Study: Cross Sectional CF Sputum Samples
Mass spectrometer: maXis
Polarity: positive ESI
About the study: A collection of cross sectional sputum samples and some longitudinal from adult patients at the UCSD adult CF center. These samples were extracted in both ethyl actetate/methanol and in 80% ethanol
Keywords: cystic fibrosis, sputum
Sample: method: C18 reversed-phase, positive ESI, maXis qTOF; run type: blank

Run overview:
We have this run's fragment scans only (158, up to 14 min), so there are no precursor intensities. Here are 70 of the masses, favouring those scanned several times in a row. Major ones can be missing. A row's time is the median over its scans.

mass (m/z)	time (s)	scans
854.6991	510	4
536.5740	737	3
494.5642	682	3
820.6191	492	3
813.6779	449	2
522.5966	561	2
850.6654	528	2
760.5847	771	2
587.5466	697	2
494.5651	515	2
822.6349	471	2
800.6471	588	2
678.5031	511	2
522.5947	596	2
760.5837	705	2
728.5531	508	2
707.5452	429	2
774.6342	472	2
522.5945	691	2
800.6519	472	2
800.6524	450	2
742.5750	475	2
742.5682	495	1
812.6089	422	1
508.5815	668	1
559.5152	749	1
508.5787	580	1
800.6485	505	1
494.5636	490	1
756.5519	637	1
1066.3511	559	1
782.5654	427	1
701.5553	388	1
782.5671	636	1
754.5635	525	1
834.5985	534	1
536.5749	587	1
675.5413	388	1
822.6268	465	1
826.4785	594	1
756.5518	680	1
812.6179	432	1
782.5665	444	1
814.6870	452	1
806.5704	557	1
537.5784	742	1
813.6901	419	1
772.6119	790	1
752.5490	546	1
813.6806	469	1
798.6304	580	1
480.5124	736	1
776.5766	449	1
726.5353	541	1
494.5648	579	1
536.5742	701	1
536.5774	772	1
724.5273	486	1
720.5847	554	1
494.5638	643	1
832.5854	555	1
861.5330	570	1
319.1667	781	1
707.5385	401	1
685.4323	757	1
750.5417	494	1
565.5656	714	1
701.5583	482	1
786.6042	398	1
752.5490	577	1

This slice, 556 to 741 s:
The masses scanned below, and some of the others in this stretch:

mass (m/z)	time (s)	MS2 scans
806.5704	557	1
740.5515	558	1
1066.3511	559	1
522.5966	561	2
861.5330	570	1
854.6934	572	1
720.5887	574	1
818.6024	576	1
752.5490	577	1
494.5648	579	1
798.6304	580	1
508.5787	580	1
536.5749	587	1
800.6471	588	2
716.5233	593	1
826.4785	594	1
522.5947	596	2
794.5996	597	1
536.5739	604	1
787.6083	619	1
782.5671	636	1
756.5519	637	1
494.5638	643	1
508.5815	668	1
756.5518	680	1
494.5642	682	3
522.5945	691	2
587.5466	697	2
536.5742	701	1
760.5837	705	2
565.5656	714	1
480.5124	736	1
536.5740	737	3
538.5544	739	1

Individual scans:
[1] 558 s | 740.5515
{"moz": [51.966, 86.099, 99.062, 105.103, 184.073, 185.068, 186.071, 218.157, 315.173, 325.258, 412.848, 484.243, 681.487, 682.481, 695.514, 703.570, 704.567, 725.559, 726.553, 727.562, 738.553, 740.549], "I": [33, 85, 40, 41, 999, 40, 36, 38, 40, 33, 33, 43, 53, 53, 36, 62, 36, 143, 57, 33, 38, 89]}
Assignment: Ion formula C40H80NNaO7P+; adduct and structure open. (p = 0.90). Class: Glycerophospholipids. Another ion of the same compound would help confirm this.
Peaks: m/z 681.487 C37H71NaO7P+ loss of C3H9N | m/z 682.481 C36H70NNaO7P+ loss of C4H10 | m/z 740.549 precursor

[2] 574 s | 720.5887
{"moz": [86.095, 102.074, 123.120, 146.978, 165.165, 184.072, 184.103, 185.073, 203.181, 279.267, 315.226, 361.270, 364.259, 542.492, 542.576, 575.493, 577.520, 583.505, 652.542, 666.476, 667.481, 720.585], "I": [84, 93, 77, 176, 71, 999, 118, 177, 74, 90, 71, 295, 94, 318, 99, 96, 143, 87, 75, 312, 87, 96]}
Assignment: Likely the lipid PC O-32:0 (C40H82NO7P, [M+H]+).

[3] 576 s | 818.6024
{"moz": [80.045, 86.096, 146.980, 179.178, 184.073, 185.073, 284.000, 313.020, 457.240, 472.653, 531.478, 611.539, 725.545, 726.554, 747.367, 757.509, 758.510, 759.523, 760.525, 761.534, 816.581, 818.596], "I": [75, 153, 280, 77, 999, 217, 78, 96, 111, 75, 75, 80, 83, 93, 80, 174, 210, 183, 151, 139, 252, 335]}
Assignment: Ion C48H85NO7P+, likely [M+H]+ of C48H84NO7P; structure open. (p = 0.73).
Peaks: m/z 86.096 C5H12N+ | m/z 531.478 C35H63O3+ | m/z 611.539 C41H71O3+ | m/z 725.545 C42H78O7P+ loss of C6H7N | m/z 760.525 C44H75NO7P+ loss of C4H10 | m/z 761.534 C44H76NO7P+• | m/z 818.596 precursor

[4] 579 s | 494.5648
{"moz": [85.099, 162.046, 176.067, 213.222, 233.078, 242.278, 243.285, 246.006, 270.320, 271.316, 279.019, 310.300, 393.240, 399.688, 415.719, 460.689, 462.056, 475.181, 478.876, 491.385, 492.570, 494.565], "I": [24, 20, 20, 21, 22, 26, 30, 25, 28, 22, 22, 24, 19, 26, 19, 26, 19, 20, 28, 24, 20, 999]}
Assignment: Tentative composition C34H72N+.

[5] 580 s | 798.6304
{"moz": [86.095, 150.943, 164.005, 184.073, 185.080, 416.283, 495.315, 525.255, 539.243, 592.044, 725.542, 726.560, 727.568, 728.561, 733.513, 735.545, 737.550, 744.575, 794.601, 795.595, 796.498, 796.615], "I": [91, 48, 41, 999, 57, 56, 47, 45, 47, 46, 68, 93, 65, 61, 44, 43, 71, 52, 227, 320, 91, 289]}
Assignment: Tentatively the lipid PC O-38:3 (C46H88NO7P, [M+H]+). This scan alone may not settle the call. (p = 0.50).
Peaks: m/z 150.943 C2O6P+ | m/z 185.080 C9H13O4+ | m/z 728.561 C41H79NO7P+ loss of C5H10

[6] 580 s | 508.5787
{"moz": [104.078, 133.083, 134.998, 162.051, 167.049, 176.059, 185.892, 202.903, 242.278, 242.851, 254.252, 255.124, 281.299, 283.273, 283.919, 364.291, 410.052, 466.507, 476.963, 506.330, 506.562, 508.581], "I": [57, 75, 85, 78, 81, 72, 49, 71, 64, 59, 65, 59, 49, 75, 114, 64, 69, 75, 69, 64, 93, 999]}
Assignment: Tentative composition C35H74N+. This scan alone may not settle the call.

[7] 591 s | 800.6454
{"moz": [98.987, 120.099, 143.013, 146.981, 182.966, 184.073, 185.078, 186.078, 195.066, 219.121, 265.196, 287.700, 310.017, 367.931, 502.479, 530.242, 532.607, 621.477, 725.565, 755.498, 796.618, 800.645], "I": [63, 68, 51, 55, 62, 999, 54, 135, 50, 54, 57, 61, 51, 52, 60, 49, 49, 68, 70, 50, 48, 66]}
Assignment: Tentatively the lipid PC O-38:2 (C46H90NO7P, [M+H]+). This scan alone may not settle the call. (p = 0.65).
Peaks: m/z 195.066 C10H11O4+ | m/z 265.196 C20H25+ | m/z 502.479 C30H64NO4+ | m/z 800.645 precursor

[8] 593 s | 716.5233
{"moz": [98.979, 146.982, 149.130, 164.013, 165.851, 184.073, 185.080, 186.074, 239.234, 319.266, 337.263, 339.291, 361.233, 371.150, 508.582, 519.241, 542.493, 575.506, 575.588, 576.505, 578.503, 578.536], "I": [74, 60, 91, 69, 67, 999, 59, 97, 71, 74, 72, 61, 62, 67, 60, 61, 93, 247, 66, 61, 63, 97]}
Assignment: Ion formula C39H75NO8P+; adduct and structure open. (p = 0.97).
Peaks: m/z 185.080 C9H13O4+ | m/z 339.291 C21H39O3+ | m/z 542.493 C36H64NO2+ | m/z 575.506 C37H67O4+

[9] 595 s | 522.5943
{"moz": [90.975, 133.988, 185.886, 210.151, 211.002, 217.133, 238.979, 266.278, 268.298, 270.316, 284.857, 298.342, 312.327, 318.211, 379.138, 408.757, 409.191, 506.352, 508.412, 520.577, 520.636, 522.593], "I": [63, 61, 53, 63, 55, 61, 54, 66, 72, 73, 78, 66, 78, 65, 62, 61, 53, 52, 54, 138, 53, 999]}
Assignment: Tentative composition C36H76N+. This scan alone may not settle the call.

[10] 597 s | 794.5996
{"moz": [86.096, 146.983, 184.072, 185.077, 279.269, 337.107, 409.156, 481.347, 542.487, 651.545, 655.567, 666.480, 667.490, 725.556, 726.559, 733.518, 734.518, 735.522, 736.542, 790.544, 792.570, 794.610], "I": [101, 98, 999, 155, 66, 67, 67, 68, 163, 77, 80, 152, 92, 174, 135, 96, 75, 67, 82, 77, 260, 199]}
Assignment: Tentative composition C46H85NO7P+. This scan alone may not settle the call. (p = 0.57).
Peaks: m/z 86.096 C5H12N+ | m/z 279.269 C19H35O+ | m/z 481.347 C28H50O4P+ | m/z 651.545 C40H76O4P+ | m/z 655.567 C43H75O4+ | m/z 726.559 C45H77NO4P+ | m/z 794.610 precursor

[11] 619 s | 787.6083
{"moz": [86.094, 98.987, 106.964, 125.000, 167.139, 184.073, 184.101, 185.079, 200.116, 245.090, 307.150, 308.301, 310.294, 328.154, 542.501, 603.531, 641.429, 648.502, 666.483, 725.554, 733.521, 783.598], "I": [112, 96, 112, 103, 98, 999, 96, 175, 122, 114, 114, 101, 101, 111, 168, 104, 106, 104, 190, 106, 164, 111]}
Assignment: Tentatively the lipid SM 42:6;O2 (C47H85N2O6P, [M+H-H2O]+).

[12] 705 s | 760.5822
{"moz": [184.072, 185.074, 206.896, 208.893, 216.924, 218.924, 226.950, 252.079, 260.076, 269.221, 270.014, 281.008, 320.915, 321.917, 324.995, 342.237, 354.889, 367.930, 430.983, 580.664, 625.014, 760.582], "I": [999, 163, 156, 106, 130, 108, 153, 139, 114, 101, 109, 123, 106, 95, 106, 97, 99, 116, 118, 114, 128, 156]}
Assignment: phosphatidylcholine; PC 34:1; C42H82NO8P; [M+H]+.
Peaks: m/z 252.079 C12H15NO3P+ | m/z 760.582 precursor

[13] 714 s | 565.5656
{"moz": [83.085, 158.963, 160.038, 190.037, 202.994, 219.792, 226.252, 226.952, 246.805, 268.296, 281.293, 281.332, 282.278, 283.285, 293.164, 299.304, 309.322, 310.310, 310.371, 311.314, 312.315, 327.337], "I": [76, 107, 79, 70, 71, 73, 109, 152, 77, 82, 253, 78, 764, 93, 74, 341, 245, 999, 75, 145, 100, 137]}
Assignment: Ion C36H73N2O2+, likely [M+H]+ of C36H72N2O2; structure open. (p = 0.91).
Structure candidates for C36H72N2O2 [M+H]+, most likely first: N-[2-(hexadecanoylamino)ethyl]octadecanamide, CCCCCCCCCCCCCCCCCC(=O)NCCNC(=O)CCCCCCCCCCCCCCC (59%) | none of these (41%)
Peaks: m/z 83.085 C6H11+ | m/z 226.252 C15H32N+ | m/z 282.278 C18H36NO+ | m/z 299.304 C18H39N2O+ | m/z 310.310 C20H40NO+ | m/z 327.337 C20H43N2O+

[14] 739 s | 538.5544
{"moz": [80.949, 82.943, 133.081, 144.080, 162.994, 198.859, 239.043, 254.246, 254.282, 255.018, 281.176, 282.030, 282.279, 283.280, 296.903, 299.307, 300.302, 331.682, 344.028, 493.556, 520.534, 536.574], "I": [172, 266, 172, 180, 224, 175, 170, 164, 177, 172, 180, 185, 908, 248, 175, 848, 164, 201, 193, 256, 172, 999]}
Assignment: Unknown.

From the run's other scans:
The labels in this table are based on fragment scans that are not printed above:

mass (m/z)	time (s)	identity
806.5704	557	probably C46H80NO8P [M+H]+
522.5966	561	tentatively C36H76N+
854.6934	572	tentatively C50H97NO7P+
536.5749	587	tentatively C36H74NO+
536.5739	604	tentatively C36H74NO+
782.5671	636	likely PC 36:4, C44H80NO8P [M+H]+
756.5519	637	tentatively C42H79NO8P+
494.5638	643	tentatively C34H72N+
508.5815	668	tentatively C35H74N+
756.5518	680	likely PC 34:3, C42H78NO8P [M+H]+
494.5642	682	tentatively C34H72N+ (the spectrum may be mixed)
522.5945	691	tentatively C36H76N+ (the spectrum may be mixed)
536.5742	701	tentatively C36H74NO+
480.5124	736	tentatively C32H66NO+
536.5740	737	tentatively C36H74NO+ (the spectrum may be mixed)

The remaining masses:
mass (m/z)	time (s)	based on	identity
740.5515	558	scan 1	probably C40H80NNaO7P+
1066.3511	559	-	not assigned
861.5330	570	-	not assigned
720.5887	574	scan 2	likely PC O-32:0, C40H82NO7P [M+H]+
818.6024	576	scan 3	probably C48H84NO7P [M+H]+
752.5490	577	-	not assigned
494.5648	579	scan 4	tentatively C34H72N+
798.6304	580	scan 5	tentatively PC O-38:3, C46H88NO7P [M+H]+
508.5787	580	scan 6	tentatively C35H74N+
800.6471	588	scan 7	tentatively PC O-38:2, C46H90NO7P [M+H]+
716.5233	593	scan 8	C39H75NO8P+
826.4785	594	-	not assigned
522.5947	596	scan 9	tentatively C36H76N+
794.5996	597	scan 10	tentatively C46H85NO7P+
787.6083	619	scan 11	tentatively SM 42:6;O2, C47H85N2O6P [M+H-H2O]+
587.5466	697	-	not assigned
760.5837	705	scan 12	PC 34:1, C42H82NO8P [M+H]+
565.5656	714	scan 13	probably C36H72N2O2 [M+H]+
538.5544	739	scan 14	not assigned